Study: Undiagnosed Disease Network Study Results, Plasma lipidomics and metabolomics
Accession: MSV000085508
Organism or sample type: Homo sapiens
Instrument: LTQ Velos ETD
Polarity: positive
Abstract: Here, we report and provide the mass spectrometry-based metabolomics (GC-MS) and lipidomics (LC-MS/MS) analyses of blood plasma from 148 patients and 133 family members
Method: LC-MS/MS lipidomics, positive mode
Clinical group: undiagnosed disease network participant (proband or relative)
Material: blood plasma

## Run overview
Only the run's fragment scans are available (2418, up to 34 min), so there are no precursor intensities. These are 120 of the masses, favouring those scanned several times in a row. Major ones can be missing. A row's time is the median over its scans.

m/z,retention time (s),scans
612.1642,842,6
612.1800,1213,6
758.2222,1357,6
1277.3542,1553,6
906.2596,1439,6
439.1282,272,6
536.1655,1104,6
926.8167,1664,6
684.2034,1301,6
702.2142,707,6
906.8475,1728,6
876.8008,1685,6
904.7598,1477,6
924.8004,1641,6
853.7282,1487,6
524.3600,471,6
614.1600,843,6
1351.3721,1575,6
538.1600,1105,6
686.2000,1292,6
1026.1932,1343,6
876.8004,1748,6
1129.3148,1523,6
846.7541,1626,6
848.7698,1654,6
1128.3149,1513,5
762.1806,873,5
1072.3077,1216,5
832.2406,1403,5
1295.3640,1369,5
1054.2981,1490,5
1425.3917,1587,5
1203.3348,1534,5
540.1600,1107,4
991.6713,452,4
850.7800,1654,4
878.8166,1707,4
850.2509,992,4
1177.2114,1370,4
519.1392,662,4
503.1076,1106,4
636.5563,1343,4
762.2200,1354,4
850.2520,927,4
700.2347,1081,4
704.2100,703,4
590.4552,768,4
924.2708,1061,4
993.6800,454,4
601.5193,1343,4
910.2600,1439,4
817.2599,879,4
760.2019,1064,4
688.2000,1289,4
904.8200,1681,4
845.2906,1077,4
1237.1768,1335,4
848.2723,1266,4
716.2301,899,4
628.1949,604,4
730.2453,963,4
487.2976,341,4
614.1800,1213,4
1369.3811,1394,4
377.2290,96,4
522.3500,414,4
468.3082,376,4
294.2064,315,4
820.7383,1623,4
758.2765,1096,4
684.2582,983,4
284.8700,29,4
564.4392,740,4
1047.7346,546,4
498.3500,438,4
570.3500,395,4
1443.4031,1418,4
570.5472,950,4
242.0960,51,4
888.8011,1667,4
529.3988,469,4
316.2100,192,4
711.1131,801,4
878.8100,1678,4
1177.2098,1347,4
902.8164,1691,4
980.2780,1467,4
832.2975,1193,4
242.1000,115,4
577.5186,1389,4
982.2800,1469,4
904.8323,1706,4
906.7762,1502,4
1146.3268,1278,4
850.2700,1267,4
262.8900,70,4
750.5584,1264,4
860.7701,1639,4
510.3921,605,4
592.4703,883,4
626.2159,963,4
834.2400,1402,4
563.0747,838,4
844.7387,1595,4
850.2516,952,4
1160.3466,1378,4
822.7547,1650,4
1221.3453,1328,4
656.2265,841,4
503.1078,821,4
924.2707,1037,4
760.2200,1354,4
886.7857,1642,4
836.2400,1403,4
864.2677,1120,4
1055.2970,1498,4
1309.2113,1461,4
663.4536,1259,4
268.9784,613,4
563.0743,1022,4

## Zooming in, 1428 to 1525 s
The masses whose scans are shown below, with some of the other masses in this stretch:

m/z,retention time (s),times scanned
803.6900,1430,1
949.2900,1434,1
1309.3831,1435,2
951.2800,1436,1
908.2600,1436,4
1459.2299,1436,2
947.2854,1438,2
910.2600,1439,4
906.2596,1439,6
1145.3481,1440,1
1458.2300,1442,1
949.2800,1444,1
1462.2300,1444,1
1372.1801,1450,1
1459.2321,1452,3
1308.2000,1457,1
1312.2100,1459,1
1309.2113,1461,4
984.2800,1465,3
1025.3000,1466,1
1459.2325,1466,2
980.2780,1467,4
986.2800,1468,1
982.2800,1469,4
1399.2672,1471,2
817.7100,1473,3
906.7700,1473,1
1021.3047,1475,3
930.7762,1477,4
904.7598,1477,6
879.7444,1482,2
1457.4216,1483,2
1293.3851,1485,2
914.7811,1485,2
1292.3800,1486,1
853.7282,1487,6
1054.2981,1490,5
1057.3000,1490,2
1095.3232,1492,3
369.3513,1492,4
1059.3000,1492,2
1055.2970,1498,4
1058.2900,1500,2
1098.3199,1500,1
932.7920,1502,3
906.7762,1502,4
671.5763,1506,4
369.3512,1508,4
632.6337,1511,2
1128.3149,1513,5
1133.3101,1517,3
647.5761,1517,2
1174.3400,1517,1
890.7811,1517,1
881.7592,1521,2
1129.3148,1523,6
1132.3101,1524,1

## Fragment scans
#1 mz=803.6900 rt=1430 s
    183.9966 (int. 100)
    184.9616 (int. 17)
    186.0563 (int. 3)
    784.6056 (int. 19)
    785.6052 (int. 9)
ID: Tentative composition C46H94N2O6P+. What was isolated is the M+2 isotope of that ion.

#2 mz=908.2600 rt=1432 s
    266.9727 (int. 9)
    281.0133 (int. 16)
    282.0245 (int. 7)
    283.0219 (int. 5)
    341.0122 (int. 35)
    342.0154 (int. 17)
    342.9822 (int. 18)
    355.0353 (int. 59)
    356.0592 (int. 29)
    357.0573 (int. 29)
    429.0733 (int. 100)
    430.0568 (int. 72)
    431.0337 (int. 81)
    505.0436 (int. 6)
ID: Likely siloxane background ion. A better scan would help confirm this. Estimated probability 0.93.

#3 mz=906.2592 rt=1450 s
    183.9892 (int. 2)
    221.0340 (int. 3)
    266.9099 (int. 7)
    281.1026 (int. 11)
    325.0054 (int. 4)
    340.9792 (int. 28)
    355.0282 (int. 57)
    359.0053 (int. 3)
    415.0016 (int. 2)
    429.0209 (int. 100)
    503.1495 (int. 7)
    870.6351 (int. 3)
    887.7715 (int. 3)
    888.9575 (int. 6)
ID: Likely siloxane background ion. A better scan would help confirm this. Estimated probability 0.93.

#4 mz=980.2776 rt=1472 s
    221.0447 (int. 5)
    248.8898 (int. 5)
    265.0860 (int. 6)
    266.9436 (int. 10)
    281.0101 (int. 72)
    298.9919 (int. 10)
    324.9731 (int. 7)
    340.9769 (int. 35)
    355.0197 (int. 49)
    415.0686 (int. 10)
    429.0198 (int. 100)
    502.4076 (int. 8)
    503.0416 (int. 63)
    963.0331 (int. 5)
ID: Likely siloxane background ion. A better scan would help confirm this. Estimated probability 0.93.

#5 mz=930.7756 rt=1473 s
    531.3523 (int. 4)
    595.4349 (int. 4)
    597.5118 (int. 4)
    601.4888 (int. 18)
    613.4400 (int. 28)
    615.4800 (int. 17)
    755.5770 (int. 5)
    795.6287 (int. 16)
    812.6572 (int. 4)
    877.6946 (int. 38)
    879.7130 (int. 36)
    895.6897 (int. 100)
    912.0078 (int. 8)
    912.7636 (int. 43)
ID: Tentative composition C57H104NO8+. Some main peaks are unassigned, so the spectrum may be mixed.

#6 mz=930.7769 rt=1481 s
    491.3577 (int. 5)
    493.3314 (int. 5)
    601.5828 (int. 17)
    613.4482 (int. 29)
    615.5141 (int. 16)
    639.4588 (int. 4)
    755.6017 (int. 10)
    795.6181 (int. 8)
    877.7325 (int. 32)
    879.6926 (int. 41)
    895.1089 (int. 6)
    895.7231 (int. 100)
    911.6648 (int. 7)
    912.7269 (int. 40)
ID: Tentative composition C57H104NO8+. A better scan would help confirm this.

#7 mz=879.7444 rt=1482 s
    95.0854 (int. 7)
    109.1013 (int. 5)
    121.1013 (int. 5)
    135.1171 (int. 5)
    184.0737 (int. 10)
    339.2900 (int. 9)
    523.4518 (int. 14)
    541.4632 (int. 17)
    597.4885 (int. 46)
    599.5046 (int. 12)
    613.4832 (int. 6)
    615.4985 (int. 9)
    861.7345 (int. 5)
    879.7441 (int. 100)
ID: Ion C57H99O6+, likely [M+H]+ of C57H98O6; structure open. Estimated probability 0.84.
Peak formulas, by exact mass: 95.0854: C7H11+; 109.1013: C8H13+; 121.1013: C9H13+; 135.1171: C10H15+; 339.2900: C21H39O3+; 523.4518: C36H59O2+; 541.4632: C36H61O3+; 597.4885: C39H65O4+; 599.5046: C39H67O4+; 613.4832: C39H65O5+; 615.4985: C39H67O5+; 861.7345: C57H97O5+; 879.7441: precursor

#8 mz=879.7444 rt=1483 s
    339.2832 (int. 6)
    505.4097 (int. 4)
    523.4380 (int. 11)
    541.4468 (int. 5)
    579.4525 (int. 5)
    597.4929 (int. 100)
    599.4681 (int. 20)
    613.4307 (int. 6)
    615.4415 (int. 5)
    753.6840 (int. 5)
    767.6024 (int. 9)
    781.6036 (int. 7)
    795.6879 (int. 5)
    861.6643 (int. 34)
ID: Tentative composition C57H99O6+.

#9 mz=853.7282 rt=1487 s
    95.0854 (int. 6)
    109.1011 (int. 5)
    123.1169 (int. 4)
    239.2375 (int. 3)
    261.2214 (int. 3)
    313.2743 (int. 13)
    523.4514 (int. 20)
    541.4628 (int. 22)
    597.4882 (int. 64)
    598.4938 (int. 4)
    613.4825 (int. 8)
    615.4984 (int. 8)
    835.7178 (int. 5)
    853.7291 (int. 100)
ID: Tentative composition C55H97O6+. Estimated probability 0.69.
Peak formulas, by exact mass: 95.0854: C7H11+; 109.1011: C8H13+; 123.1169: C9H15+; 239.2375: C16H31O+; 261.2214: C18H29O+; 313.2743: C19H37O3+; 523.4514: C36H59O2+; 541.4628: C36H61O3+; 597.4882: C39H65O4+; 613.4825: C39H65O5+; 615.4984: C39H67O5+; 835.7178: C55H95O5+; 853.7291: precursor

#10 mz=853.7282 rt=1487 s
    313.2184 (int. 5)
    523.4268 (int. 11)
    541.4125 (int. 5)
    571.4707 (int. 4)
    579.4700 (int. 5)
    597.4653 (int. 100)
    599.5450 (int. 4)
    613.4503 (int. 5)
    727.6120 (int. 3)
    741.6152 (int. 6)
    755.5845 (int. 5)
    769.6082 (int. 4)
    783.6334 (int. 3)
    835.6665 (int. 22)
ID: Tentative composition C55H97O6+. Some main peaks are unassigned, so the spectrum may be mixed.

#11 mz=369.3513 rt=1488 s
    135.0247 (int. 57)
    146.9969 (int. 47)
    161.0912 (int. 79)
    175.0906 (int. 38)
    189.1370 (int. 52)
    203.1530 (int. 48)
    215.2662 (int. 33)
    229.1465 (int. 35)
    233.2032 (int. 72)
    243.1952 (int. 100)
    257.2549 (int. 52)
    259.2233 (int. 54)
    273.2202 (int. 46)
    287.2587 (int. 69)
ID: Composition C27H45+; not identified further. A better scan would help confirm this. Some main peaks are unassigned, so the spectrum may be mixed.

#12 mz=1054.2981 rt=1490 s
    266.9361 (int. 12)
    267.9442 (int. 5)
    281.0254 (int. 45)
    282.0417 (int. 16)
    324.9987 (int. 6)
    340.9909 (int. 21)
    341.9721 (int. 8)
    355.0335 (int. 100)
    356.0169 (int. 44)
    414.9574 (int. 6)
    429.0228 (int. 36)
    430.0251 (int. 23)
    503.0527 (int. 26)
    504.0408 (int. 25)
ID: Likely siloxane background ion. A better scan would help confirm this. Estimated probability 0.93.

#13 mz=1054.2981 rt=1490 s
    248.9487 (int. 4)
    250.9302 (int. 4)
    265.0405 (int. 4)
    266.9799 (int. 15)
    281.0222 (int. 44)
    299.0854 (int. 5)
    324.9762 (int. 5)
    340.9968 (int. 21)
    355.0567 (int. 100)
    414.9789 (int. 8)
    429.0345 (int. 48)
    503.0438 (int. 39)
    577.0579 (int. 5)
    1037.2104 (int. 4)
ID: Likely siloxane background ion. A better scan would help confirm this. Estimated probability 0.93.

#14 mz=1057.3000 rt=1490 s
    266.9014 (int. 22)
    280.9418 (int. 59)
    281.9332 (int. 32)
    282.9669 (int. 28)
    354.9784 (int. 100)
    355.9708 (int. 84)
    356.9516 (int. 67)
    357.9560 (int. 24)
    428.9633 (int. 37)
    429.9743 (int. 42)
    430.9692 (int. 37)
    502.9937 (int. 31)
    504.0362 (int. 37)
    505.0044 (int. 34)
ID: Likely siloxane background ion. A better scan would help confirm this. Estimated probability 0.93.

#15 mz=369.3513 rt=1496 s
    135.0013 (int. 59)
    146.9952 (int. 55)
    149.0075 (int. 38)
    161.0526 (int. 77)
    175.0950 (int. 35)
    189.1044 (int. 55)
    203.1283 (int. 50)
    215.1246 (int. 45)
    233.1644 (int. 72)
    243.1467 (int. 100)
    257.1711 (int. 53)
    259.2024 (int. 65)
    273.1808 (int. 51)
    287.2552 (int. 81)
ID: Composition C27H45+; not identified further. A better scan would help confirm this. Some main peaks are unassigned, so the spectrum may be mixed.

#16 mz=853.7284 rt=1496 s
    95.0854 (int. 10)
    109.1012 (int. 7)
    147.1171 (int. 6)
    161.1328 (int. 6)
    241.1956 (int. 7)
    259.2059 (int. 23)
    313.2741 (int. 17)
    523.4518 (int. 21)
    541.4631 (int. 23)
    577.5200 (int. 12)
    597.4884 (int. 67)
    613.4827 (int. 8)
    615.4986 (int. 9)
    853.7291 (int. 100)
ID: Tentative composition C55H97O6+. Estimated probability 0.69.
Peak formulas, by exact mass: 95.0854: C7H11+; 109.1012: C8H13+; 147.1171: C11H15+; 161.1328: C12H17+; 241.1956: C18H25+; 259.2059: C18H27O+; 313.2741: C19H37O3+; 523.4518: C36H59O2+; 541.4631: C36H61O3+; 577.5200: C37H69O4+; 597.4884: C39H65O4+; 613.4827: C39H65O5+; 615.4986: C39H67O5+; 853.7291: precursor

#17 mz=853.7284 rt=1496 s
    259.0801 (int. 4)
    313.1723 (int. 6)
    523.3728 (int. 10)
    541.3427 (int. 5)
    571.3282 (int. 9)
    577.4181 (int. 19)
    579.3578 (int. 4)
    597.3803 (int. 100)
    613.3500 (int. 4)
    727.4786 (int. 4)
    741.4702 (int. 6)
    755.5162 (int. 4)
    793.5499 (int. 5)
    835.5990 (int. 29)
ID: Tentative composition C55H97O6+. Some main peaks are unassigned, so the spectrum may be mixed.

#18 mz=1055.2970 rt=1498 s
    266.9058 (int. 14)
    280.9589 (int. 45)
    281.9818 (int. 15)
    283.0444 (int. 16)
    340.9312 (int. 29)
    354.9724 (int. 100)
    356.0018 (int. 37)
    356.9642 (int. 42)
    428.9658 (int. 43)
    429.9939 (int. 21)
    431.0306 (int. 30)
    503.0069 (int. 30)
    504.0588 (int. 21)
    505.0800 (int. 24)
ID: Likely siloxane background ion. A better scan would help confirm this. Estimated probability 0.93.

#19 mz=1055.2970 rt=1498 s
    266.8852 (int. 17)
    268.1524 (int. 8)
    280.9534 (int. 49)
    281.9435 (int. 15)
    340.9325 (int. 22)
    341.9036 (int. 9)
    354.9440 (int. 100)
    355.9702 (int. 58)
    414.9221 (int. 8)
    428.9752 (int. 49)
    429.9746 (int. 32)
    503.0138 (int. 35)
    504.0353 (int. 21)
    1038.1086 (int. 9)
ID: Likely siloxane background ion. A better scan would help confirm this. Estimated probability 0.93.

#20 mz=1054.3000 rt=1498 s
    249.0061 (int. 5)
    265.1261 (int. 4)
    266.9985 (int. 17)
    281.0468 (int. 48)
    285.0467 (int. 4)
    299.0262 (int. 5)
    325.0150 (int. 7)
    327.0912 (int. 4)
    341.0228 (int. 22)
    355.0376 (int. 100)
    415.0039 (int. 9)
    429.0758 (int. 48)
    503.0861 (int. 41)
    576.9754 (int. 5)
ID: Likely siloxane background ion. A better scan would help confirm this. Estimated probability 0.93.

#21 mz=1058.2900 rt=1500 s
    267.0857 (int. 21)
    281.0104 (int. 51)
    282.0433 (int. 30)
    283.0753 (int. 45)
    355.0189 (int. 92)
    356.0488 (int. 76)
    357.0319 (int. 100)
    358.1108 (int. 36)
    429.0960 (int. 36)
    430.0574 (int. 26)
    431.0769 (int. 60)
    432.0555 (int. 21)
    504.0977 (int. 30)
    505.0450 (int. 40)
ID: Likely siloxane background ion. A better scan would help confirm this. Estimated probability 0.93.

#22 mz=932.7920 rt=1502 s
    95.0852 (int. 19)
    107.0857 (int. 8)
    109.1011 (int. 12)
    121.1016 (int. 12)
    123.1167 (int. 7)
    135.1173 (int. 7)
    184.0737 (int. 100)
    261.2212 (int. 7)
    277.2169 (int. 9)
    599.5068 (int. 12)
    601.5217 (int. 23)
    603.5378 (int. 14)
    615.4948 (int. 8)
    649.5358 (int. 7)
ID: Low-mass fragments fit 135.1173 C10H15+, 123.1167 C9H15+, 121.1016 C9H13+, 109.1011 C8H13+, 107.0857 C8H11+, 95.0852 C7H11+.

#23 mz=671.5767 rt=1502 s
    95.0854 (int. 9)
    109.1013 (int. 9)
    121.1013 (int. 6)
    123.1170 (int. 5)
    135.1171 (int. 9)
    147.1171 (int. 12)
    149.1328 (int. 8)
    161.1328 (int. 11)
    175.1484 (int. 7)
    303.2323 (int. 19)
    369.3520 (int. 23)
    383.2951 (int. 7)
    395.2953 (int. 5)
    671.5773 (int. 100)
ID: A weak lead: CE 20:5, C47H74O2, [M+H]+. Estimated probability 0.56.
Peak formulas, by exact mass: 95.0854: C7H11+; 109.1013: C8H13+; 121.1013: C9H13+; 123.1170: C9H15+; 135.1171: C10H15+; 147.1171: C11H15+; 149.1328: C11H17+; 161.1328: C12H17+; 175.1484: C13H19+; 303.2323: C20H31O2+; 369.3520: C27H45+; 383.2951: C26H39O2+; 395.2953: C27H39O2+; 671.5773: precursor

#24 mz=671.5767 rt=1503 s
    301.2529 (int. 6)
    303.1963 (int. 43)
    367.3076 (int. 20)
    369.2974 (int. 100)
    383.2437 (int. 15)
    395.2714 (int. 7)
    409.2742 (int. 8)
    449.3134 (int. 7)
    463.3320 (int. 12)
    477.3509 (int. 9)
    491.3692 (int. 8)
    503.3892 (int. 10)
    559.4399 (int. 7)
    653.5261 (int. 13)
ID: Tentative composition C47H75O2+. A better scan would help confirm this. Some main peaks are unassigned, so the spectrum may be mixed.

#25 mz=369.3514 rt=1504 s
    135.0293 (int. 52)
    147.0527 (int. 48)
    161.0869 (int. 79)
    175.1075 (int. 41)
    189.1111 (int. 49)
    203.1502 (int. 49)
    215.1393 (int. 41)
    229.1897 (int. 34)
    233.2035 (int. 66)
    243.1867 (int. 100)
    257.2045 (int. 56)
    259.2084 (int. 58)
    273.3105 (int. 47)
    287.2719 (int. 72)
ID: Composition C27H45+; not identified further. A better scan would help confirm this. Some main peaks are unassigned, so the spectrum may be mixed.

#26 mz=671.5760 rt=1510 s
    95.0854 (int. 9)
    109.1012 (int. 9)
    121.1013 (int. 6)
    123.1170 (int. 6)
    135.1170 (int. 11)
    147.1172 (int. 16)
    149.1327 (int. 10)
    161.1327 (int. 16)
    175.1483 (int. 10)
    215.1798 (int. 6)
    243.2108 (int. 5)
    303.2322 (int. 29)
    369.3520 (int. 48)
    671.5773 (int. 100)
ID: A weak lead: CE 20:5, C47H74O2, [M+H]+. Estimated probability 0.56.
Peak formulas, by exact mass: 95.0854: C7H11+; 109.1012: C8H13+; 121.1013: C9H13+; 123.1170: C9H15+; 135.1170: C10H15+; 147.1172: C11H15+; 149.1327: C11H17+; 161.1327: C12H17+; 175.1483: C13H19+; 215.1798: C16H23+; 243.2108: C18H27+; 303.2322: C20H31O2+; 369.3520: C27H45+; 671.5773: precursor

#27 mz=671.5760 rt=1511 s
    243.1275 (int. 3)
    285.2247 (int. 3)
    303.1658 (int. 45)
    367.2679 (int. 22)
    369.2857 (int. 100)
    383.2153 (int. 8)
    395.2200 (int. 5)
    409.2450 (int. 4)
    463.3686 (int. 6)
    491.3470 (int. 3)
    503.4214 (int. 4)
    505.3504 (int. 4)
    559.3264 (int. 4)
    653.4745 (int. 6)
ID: Tentative composition C47H75O2+. A better scan would help confirm this. Some main peaks are unassigned, so the spectrum may be mixed.

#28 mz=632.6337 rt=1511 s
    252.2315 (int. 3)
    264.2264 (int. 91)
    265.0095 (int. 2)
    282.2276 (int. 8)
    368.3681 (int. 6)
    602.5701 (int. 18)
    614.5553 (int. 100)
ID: Composition C42H82NO2+; not identified further. A better scan would help confirm this. Some main peaks are unassigned, so the spectrum may be mixed.

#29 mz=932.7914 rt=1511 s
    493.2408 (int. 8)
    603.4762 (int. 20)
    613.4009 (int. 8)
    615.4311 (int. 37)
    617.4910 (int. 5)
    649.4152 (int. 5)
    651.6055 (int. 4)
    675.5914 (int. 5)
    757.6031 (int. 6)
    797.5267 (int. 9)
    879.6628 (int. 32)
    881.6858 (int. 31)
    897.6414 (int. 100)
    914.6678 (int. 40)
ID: Tentative composition C57H106NO8+. This ion alone may not settle the call. Some main peaks are unassigned, so the spectrum may be mixed.

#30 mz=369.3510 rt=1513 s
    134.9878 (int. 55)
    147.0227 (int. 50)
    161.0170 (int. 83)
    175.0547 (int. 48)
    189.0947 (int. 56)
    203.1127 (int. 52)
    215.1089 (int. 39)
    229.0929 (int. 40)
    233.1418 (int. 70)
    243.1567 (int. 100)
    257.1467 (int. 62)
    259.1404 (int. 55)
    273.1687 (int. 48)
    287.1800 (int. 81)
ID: Composition C27H45+; not identified further. A better scan would help confirm this. Some main peaks are unassigned, so the spectrum may be mixed.

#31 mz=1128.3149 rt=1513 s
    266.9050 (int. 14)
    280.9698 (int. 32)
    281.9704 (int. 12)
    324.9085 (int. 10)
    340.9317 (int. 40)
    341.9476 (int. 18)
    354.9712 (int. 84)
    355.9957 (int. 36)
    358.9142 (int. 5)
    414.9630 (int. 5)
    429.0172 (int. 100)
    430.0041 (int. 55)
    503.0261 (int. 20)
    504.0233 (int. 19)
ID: Likely siloxane background ion. A better scan would help confirm this. Estimated probability 0.93.

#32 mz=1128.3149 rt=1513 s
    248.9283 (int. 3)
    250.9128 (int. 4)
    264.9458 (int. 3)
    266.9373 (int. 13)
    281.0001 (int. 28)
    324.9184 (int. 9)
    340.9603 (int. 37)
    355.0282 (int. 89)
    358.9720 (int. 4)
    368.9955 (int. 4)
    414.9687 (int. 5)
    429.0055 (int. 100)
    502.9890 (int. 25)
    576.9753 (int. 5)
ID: Likely siloxane background ion. A better scan would help confirm this. Estimated probability 0.93.

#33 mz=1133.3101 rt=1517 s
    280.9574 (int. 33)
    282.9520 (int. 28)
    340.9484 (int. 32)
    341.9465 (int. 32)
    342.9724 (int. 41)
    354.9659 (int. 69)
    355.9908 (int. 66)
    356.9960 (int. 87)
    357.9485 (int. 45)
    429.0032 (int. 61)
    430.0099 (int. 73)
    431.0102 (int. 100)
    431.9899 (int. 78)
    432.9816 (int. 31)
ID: Likely siloxane background ion. A better scan would help confirm this. Estimated probability 0.93.

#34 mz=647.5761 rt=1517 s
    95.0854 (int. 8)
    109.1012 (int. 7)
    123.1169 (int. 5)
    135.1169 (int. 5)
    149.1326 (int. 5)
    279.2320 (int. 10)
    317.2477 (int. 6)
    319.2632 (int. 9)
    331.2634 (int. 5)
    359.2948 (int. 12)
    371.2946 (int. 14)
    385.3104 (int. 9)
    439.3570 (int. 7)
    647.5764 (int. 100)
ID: A weak lead: CE 18:3, C45H74O2, [M+H]+. Estimated probability 0.55.
Peak formulas, by exact mass: 95.0854: C7H11+; 109.1012: C8H13+; 123.1169: C9H15+; 135.1169: C10H15+; 149.1326: C11H17+; 279.2320: C18H31O2+; 317.2477: C21H33O2+; 319.2632: C21H35O2+; 331.2634: C22H35O2+; 359.2948: C24H39O2+; 371.2946: C25H39O2+; 385.3104: C26H41O2+; 439.3570: C30H47O2+; 647.5764: precursor

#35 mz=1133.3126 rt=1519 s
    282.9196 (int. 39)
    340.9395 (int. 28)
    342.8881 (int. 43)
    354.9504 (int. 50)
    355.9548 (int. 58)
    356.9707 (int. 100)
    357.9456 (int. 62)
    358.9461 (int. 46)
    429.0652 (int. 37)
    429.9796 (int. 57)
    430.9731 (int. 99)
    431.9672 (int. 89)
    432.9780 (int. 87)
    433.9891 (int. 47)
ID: Likely siloxane background ion. A better scan would help confirm this. Estimated probability 0.93.

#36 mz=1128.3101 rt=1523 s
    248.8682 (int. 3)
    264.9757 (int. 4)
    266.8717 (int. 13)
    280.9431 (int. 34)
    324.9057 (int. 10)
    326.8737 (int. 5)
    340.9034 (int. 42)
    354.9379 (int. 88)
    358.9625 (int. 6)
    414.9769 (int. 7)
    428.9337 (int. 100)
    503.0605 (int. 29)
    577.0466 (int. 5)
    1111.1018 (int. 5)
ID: Likely siloxane background ion. A better scan would help confirm this. Estimated probability 0.92.

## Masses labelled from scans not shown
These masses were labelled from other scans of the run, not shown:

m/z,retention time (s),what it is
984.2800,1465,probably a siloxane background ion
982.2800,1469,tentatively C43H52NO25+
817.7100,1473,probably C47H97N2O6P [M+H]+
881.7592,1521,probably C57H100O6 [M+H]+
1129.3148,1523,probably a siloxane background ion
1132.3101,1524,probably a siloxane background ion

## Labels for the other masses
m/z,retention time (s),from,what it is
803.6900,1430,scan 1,perhaps an isotope peak of C46H94N2O6P+
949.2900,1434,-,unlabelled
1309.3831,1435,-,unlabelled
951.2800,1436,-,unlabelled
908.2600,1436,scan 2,probably a siloxane background ion
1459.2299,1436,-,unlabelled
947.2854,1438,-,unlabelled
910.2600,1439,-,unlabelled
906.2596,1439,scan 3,probably a siloxane background ion
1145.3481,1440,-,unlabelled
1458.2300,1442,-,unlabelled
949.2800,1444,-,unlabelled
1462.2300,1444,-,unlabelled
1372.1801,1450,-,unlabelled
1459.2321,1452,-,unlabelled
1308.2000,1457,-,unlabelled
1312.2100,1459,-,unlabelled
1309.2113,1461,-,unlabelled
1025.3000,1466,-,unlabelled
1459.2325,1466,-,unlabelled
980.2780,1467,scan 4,probably a siloxane background ion
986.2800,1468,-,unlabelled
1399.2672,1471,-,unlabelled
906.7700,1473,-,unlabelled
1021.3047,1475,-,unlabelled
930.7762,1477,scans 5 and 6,tentatively C57H104NO8+ (the spectrum may be mixed)
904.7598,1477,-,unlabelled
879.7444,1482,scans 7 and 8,probably C57H98O6 [M+H]+
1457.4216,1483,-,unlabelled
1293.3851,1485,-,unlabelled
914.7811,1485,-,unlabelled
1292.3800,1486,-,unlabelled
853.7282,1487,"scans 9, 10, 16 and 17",tentatively C55H97O6+
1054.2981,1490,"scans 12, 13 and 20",probably a siloxane background ion
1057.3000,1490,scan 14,probably a siloxane background ion
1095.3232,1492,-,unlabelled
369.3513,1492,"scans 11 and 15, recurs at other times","probably C27H45+ (the spectrum may be mixed) (perhaps background, or a peak's tail)"
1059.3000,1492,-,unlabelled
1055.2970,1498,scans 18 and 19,probably a siloxane background ion
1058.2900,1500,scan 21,probably a siloxane background ion
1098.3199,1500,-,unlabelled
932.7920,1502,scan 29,tentatively C57H106NO8+ (the spectrum may be mixed)
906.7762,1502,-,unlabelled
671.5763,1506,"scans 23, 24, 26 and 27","tentatively CE 20:5, C47H74O2 [M+H]+"
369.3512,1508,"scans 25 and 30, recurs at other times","probably C27H45+ (the spectrum may be mixed) (perhaps background, or a peak's tail)"
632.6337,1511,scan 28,probably C42H82NO2+ (the spectrum may be mixed)
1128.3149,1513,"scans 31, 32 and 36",probably a siloxane background ion
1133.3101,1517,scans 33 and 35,probably a siloxane background ion
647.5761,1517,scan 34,"tentatively CE 18:3, C45H74O2 [M+H]+"
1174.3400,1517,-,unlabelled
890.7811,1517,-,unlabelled